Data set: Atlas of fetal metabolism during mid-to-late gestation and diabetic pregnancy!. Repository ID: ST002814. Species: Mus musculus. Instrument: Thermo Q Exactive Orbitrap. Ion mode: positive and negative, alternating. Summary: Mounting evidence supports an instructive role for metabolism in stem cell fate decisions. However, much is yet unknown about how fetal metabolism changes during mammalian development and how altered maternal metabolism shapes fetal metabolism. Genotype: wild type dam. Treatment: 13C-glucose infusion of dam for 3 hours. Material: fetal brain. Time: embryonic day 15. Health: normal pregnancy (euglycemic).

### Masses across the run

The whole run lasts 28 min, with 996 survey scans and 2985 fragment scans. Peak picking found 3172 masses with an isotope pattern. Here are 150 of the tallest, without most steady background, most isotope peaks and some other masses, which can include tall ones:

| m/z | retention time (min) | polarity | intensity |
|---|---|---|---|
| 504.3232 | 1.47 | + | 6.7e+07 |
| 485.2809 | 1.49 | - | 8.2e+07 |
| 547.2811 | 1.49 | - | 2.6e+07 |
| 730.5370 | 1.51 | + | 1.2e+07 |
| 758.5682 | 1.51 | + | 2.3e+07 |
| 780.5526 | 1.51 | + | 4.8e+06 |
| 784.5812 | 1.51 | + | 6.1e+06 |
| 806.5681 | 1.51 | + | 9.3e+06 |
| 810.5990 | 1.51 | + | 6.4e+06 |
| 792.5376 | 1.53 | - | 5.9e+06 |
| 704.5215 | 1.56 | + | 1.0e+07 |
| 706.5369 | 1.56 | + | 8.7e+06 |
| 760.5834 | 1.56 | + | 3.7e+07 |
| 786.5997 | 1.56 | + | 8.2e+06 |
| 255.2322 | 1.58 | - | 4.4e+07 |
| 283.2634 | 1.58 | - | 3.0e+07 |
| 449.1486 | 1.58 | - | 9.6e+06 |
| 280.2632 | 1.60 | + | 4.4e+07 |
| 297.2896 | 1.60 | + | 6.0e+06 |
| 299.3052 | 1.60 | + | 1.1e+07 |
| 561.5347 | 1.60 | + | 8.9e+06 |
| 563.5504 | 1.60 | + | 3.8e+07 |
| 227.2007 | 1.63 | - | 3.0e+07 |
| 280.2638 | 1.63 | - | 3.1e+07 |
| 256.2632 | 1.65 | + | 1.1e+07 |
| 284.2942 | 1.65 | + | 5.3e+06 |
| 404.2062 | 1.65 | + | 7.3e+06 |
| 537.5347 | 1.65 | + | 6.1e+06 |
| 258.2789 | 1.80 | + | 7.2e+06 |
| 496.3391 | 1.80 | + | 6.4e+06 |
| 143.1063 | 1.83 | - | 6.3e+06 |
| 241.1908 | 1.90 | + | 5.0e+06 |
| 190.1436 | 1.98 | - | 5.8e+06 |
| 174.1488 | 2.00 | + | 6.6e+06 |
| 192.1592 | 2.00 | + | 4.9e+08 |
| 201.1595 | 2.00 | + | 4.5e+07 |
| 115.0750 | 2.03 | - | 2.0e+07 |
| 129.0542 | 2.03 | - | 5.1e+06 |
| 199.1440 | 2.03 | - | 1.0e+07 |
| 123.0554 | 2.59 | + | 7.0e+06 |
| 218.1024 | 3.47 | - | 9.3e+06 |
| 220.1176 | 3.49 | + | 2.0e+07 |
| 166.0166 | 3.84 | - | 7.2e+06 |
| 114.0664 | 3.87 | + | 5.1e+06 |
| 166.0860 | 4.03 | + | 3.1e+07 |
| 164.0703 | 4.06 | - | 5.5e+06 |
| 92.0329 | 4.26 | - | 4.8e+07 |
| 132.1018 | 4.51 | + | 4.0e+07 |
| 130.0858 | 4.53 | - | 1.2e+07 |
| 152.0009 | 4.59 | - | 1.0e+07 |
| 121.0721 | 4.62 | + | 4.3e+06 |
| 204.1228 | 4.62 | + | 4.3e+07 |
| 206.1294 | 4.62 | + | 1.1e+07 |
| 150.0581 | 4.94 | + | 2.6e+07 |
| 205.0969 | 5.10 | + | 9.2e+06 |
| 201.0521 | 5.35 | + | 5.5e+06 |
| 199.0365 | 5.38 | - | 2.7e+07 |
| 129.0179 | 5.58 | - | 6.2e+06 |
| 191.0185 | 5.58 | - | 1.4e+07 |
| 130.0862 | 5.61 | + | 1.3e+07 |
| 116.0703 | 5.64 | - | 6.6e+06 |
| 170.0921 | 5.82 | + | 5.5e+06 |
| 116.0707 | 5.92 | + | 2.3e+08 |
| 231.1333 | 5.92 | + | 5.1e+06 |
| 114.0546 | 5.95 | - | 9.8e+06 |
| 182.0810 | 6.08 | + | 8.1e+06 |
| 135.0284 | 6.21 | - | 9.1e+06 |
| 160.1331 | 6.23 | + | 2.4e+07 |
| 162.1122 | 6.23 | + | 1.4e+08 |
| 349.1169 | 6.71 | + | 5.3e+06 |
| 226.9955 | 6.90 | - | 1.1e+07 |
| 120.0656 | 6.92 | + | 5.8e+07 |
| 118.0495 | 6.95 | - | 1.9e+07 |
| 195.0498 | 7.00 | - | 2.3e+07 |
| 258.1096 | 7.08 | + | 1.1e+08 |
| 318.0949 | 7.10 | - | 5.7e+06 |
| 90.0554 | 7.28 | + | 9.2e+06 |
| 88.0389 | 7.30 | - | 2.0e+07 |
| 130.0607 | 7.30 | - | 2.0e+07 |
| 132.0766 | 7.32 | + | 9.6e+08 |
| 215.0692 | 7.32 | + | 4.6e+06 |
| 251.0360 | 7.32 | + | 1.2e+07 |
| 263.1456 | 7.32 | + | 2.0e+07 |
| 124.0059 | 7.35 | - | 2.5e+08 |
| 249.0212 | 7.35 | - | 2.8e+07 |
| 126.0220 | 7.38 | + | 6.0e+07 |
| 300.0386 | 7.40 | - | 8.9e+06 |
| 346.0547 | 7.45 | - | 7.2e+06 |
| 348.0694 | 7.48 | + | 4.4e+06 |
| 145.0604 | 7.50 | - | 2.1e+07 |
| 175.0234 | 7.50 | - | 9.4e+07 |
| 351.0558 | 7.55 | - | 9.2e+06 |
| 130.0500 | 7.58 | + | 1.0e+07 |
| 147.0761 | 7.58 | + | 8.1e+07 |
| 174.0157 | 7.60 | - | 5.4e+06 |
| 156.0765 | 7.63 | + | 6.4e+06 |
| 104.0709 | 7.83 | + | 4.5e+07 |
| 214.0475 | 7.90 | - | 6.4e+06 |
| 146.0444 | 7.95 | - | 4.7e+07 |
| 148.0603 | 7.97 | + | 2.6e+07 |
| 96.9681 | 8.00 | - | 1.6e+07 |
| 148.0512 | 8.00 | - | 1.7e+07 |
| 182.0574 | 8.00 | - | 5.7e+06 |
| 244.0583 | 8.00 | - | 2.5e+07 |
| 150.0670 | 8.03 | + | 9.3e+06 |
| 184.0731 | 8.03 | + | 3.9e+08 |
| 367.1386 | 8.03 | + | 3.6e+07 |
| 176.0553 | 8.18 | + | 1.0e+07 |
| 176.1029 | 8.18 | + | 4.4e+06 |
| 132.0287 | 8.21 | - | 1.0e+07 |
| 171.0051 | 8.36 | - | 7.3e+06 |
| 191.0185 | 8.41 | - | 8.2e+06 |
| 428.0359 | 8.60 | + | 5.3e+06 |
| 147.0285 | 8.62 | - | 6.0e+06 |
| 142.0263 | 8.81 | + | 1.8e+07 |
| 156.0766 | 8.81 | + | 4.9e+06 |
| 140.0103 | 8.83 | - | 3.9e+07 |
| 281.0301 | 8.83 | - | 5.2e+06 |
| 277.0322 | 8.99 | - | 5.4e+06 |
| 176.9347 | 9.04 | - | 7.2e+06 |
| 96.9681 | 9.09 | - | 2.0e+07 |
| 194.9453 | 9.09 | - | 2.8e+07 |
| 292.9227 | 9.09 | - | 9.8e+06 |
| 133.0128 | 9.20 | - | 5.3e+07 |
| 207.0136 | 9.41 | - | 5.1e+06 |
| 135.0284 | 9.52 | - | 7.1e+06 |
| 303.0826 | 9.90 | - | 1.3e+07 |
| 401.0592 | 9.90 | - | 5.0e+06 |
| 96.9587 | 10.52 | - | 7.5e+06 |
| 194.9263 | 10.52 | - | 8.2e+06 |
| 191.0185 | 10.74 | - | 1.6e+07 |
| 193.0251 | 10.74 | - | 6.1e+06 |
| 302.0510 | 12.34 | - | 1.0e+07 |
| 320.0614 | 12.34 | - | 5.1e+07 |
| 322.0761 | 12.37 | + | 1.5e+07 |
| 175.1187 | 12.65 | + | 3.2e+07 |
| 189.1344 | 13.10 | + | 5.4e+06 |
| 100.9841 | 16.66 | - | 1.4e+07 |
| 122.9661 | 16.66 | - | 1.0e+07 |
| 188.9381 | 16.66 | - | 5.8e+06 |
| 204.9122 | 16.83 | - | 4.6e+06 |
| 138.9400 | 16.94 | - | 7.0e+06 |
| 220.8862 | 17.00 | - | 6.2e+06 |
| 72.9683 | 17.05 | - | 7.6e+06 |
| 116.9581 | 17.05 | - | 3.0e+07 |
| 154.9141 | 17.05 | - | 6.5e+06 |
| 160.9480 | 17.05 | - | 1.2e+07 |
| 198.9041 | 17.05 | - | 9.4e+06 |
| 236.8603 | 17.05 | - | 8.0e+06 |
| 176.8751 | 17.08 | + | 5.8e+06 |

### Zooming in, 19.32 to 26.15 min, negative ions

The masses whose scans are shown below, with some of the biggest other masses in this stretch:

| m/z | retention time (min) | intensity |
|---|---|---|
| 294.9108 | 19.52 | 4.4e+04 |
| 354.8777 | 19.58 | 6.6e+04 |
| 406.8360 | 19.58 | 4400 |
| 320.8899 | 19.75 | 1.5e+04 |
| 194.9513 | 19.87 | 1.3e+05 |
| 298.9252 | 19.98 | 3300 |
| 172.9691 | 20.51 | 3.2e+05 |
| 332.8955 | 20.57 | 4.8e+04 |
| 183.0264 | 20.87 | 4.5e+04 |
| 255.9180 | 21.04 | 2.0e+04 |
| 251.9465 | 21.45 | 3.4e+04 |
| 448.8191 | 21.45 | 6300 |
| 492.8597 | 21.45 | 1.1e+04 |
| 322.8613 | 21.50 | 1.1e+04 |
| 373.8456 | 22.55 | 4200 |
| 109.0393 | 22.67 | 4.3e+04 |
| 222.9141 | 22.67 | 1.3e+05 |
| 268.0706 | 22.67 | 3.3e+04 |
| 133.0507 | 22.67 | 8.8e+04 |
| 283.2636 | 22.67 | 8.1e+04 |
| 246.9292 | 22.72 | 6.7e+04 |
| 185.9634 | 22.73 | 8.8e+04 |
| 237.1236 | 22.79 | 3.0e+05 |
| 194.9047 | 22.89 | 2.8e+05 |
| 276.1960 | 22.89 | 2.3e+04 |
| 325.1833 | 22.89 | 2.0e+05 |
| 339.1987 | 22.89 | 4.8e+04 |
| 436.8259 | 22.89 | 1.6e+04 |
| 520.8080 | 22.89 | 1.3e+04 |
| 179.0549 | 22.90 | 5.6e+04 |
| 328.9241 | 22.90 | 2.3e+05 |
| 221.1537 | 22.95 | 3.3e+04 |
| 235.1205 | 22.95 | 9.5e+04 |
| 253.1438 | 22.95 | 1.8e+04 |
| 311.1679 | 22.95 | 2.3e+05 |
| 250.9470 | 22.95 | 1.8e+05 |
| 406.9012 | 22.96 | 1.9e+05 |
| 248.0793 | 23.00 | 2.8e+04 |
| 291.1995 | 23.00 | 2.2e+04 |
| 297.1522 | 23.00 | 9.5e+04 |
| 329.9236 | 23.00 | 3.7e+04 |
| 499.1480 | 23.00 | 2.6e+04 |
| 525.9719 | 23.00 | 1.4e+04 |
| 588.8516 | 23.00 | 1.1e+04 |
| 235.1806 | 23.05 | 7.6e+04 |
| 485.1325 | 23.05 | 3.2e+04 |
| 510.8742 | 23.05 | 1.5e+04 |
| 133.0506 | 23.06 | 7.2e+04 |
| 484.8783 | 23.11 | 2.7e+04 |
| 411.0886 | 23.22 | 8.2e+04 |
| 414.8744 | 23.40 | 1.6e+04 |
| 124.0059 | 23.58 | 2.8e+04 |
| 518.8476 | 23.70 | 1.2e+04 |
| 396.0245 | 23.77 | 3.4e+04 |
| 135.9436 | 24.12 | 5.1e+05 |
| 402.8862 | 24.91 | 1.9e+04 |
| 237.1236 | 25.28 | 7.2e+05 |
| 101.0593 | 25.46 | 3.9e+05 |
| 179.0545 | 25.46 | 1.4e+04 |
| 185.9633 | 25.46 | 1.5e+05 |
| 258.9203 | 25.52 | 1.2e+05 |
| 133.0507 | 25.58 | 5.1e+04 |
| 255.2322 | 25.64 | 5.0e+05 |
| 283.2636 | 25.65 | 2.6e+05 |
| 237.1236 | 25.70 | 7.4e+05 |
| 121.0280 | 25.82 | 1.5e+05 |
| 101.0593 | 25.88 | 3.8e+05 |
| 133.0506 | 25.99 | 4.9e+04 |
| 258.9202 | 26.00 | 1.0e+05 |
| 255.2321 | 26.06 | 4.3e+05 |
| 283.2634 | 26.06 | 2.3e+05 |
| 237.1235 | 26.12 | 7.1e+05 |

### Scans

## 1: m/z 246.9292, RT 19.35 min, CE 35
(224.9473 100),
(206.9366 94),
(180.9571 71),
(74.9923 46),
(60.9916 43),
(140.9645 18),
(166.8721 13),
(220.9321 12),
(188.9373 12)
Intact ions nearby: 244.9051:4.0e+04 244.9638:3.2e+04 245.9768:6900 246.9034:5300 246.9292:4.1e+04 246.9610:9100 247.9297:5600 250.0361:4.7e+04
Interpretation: Likely inorganic or metal-containing ion. Estimated probability 0.80.

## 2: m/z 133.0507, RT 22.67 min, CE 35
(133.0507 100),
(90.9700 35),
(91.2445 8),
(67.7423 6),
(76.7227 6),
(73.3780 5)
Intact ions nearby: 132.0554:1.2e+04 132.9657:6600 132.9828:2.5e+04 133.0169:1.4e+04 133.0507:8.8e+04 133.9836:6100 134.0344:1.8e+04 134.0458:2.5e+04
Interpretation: Best ion formula, uncertain: C5H9O4-. This scan alone may not settle the call.

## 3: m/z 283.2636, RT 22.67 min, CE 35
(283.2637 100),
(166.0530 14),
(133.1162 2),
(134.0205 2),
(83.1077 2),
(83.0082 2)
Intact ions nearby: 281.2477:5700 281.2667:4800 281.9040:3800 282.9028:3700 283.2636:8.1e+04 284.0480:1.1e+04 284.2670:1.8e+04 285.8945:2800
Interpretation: Best ion formula, uncertain: C18H35O2-.

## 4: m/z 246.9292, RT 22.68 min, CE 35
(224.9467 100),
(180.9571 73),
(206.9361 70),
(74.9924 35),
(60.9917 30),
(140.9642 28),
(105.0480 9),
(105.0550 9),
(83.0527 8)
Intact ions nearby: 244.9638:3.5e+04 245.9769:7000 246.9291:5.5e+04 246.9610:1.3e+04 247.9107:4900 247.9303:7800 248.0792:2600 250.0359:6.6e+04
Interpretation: Likely inorganic or metal-containing ion. Estimated probability 0.80.

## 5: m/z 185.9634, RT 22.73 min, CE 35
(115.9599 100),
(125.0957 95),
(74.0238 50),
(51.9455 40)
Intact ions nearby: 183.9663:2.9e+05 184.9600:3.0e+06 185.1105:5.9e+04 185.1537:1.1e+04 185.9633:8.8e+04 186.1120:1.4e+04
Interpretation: Likely inorganic or metal-containing ion. This scan alone may not settle the call. Estimated probability 0.78.

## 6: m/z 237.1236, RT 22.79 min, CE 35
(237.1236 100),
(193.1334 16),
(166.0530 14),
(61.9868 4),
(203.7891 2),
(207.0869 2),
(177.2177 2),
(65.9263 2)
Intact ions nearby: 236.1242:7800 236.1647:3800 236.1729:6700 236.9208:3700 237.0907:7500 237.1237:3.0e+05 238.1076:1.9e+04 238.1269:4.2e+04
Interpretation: Best ion formula, uncertain: C12H17N2O3-. This scan alone may not settle the call.

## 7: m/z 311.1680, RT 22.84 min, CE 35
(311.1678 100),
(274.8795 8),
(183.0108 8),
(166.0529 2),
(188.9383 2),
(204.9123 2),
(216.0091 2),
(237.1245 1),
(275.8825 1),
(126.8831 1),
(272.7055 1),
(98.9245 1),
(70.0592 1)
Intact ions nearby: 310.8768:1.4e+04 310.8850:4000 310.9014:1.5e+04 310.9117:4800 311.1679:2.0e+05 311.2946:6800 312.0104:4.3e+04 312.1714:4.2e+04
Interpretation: Likely formula C17H28O3S ([M-H]-, ion C17H27O3S-).

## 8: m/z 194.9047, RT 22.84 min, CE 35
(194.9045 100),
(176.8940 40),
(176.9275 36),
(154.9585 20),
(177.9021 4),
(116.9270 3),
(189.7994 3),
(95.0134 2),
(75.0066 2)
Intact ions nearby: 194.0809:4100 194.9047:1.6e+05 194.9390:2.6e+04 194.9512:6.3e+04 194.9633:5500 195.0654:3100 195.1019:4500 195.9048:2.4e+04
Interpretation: Likely inorganic or metal-containing ion. Estimated probability 0.80.

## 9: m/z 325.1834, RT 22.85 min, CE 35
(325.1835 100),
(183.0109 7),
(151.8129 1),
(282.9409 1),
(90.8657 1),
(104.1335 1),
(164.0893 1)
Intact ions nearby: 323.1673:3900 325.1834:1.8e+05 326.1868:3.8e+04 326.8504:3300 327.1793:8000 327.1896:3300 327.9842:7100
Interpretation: Best ion formula, uncertain: C18H29O3S-.

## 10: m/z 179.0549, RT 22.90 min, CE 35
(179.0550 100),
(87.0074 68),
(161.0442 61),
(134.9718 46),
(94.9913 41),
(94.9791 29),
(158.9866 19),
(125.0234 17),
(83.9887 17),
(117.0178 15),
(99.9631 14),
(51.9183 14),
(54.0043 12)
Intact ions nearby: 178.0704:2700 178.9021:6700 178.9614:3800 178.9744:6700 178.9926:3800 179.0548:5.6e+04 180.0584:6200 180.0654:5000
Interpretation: Composition C6H11O6-; not identified further.

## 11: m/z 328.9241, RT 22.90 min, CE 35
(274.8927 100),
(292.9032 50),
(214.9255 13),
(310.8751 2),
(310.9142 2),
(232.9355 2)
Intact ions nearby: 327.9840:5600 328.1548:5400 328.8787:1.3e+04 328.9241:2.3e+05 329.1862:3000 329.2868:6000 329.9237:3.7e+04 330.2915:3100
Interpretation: Likely inorganic or metal-containing ion. Estimated probability 0.80.

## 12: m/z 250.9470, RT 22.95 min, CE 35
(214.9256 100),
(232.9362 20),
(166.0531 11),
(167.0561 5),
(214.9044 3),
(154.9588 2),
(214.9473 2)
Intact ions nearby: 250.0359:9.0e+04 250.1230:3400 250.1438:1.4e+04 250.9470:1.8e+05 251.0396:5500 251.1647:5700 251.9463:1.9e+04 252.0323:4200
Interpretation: Likely inorganic or metal-containing ion. Estimated probability 0.80.

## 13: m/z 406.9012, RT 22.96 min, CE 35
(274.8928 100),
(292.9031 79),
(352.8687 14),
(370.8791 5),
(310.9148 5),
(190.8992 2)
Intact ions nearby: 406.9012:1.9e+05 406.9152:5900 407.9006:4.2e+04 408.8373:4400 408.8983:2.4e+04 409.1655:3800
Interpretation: Likely inorganic or metal-containing ion. Estimated probability 0.80.

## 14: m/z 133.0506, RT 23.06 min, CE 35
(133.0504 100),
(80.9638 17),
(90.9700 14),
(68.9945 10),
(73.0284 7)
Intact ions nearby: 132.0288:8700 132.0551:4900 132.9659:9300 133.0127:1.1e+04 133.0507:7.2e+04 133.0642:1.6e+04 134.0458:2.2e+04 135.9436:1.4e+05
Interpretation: Best ion formula, uncertain: C5H9O4-. This scan alone may not settle the call.

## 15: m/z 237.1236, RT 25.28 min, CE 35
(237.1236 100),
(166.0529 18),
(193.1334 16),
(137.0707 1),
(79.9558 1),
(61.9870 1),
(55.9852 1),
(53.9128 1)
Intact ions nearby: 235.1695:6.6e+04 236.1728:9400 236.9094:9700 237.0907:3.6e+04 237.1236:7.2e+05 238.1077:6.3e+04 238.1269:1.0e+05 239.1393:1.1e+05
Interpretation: Best ion formula, uncertain: C12H17N2O3-. This scan alone may not settle the call.

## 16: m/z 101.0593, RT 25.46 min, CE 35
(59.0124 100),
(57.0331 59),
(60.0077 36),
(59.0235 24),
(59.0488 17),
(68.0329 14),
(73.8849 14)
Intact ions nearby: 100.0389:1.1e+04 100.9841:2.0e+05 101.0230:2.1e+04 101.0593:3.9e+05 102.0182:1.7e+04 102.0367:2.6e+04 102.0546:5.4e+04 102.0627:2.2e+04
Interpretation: Mass differences fit C2H2O to 59.0488, C3H6 to 59.0124. No confident formula. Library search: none.

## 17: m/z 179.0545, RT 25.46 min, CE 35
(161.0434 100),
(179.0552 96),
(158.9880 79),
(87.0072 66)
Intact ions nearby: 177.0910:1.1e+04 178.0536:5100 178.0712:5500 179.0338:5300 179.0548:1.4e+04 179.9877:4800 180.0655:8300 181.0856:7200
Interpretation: Best ion formula, uncertain: C6H11O6-. This ion alone may not settle the call.

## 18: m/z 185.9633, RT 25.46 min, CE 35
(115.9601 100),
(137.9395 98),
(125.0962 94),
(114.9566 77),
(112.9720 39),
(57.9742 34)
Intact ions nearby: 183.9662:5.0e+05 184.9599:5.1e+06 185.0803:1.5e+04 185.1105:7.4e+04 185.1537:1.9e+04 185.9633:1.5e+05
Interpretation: Likely inorganic or metal-containing ion. Estimated probability 0.80.

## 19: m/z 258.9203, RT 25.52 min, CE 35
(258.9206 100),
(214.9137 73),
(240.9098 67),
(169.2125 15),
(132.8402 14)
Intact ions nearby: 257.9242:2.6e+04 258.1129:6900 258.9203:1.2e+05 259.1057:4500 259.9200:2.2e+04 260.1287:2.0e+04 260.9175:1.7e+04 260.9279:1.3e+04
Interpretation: Likely inorganic or metal-containing ion. Estimated probability 0.65.

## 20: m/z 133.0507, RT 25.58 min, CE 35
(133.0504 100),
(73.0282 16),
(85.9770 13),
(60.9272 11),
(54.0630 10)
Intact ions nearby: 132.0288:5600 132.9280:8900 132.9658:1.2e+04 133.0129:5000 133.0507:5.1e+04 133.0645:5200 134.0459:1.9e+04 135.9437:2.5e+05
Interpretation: Best ion formula, uncertain: C5H9O4-.

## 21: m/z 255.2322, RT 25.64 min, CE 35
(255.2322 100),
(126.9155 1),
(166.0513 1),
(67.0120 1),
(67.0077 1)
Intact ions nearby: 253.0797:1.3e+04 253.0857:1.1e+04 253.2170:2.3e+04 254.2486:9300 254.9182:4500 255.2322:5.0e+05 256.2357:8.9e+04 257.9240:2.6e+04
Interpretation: Best ion formula, uncertain: C16H31O2-.

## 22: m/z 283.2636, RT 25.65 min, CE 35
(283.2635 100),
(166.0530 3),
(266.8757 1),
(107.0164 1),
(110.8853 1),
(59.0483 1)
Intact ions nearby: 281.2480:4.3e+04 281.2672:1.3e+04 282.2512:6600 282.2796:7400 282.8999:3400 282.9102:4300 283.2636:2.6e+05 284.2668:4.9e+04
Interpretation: Best ion formula, uncertain: C18H35O2-.

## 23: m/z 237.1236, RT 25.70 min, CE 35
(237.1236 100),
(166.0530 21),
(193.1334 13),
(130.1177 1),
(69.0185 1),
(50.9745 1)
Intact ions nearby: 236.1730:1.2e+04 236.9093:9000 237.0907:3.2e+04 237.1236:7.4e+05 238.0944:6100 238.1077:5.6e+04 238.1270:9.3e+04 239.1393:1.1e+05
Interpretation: Best ion formula, uncertain: C12H17N2O3-.

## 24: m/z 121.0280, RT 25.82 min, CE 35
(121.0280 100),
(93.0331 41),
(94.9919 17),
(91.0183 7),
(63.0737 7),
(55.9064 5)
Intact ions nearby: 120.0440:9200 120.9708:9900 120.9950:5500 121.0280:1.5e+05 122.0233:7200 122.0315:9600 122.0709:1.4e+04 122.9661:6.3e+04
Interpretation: Mass differences fit CO to 93.0331, CH2O to 91.0183. No confident formula. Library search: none.

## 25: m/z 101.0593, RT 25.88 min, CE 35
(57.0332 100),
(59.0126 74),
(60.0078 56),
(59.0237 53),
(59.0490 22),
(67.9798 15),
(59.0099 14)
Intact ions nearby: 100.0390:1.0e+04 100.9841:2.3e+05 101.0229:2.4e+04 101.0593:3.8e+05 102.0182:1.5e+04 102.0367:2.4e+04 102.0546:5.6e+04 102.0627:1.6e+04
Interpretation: Mass differences fit C2H2O to 59.0490, C3H6 to 59.0126. No confident formula. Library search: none.

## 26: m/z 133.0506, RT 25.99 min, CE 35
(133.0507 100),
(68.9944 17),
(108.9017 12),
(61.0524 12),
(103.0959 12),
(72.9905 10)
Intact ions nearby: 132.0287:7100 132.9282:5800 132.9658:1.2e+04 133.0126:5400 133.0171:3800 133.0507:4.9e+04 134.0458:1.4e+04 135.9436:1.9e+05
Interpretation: Best ion formula, uncertain: C5H9O4-.

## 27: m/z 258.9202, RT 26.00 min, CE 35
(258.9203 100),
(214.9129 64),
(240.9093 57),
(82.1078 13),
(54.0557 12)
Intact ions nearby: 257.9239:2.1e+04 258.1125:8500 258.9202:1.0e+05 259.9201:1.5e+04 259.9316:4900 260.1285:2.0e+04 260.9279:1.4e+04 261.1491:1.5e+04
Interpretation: Likely inorganic or metal-containing ion. This scan alone may not settle the call. Estimated probability 0.78.

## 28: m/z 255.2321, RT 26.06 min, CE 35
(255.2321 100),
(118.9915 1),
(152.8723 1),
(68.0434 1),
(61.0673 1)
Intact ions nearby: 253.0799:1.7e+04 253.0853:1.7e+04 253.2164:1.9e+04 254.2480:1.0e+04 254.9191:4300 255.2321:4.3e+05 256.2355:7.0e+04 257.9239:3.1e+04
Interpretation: Best ion formula, uncertain: C16H31O2-.

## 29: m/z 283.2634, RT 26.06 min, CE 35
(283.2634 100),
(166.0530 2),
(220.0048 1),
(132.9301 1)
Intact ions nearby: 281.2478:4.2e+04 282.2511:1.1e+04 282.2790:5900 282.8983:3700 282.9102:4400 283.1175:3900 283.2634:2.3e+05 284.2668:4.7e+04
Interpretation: Best ion formula, uncertain: C18H35O2-.

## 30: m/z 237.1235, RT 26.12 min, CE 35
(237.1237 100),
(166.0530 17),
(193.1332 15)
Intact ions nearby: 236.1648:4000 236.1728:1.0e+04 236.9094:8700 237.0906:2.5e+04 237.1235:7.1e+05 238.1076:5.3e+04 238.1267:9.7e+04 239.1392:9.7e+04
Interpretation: Best ion formula, uncertain: C12H17N2O3-.

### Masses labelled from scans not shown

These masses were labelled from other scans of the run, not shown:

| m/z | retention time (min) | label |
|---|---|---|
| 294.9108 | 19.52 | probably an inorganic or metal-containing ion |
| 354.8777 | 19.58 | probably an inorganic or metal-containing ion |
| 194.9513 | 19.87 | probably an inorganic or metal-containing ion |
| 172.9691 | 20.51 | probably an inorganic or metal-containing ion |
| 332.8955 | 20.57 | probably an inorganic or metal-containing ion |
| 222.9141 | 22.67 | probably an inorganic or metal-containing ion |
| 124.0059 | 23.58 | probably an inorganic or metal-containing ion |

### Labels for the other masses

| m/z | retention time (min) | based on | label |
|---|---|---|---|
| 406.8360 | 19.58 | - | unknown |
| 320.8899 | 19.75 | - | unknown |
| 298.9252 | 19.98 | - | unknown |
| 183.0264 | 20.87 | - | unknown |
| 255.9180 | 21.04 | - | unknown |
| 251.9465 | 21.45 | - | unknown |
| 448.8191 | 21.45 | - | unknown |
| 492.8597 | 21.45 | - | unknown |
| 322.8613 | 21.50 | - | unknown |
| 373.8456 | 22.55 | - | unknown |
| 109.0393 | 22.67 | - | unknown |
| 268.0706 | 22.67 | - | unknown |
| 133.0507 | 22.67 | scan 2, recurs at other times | tentatively C5H9O4- (perhaps background, or a peak's tail) |
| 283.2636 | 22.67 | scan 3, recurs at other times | tentatively C18H35O2- (perhaps background, or a peak's tail) |
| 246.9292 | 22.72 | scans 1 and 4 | probably an inorganic or metal-containing ion |
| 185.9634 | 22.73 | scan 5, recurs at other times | probably an inorganic or metal-containing ion (perhaps background, or a peak's tail) |
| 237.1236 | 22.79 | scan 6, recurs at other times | tentatively C12H17N2O3- (perhaps background, or a peak's tail) |
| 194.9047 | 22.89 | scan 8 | probably an inorganic or metal-containing ion |
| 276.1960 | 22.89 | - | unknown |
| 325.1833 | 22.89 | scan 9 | tentatively C18H29O3S- |
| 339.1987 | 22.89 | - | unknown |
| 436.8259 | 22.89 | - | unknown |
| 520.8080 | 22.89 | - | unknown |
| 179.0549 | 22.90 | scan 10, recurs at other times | probably C6H11O6- (perhaps background, or a peak's tail) |
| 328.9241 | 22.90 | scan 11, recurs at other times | probably an inorganic or metal-containing ion (perhaps background, or a peak's tail) |
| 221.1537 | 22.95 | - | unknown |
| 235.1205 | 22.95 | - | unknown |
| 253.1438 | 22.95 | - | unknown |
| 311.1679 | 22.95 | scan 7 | probably C17H28O3S [M-H]- |
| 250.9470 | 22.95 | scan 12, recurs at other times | probably an inorganic or metal-containing ion (perhaps background, or a peak's tail) |
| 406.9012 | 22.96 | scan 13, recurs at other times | probably an inorganic or metal-containing ion (perhaps background, or a peak's tail) |
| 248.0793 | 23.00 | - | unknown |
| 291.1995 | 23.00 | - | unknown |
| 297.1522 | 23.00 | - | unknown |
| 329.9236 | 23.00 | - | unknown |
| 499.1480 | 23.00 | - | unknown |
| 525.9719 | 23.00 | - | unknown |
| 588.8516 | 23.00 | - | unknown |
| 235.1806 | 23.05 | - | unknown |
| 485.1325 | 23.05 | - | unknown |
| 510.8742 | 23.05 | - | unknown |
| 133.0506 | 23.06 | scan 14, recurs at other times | tentatively C5H9O4- (perhaps background, or a peak's tail) |
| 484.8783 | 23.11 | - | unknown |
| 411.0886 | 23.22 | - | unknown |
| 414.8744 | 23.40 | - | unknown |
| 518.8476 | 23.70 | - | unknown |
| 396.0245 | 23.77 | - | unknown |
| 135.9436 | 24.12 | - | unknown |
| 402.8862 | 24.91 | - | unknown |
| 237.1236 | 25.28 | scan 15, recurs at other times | tentatively C12H17N2O3- (perhaps background, or a peak's tail) |
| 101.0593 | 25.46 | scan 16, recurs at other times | unknown (perhaps background, or a peak's tail) |
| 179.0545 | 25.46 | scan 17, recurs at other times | tentatively C6H11O6- (perhaps background, or a peak's tail) |
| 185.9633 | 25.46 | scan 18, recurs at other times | probably an inorganic or metal-containing ion (perhaps background, or a peak's tail) |
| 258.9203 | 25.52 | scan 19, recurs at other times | probably an inorganic or metal-containing ion (perhaps background, or a peak's tail) |
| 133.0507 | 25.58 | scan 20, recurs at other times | tentatively C5H9O4- (perhaps background, or a peak's tail) |
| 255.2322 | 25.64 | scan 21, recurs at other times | tentatively C16H31O2- (perhaps background, or a peak's tail) |
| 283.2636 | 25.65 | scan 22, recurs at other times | tentatively C18H35O2- (perhaps background, or a peak's tail) |
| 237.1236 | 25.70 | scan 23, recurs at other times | tentatively C12H17N2O3- (perhaps background, or a peak's tail) |
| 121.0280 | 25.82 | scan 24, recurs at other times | unknown (perhaps background, or a peak's tail) |
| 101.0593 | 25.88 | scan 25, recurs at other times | unknown (perhaps background, or a peak's tail) |
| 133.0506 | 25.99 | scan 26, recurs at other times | tentatively C5H9O4- (perhaps background, or a peak's tail) |
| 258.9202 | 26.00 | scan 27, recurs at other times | probably an inorganic or metal-containing ion (perhaps background, or a peak's tail) |
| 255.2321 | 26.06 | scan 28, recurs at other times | tentatively C16H31O2- (perhaps background, or a peak's tail) |
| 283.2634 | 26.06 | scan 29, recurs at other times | tentatively C18H35O2- (perhaps background, or a peak's tail) |
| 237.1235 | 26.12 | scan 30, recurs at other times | tentatively C12H17N2O3- (perhaps background, or a peak's tail) |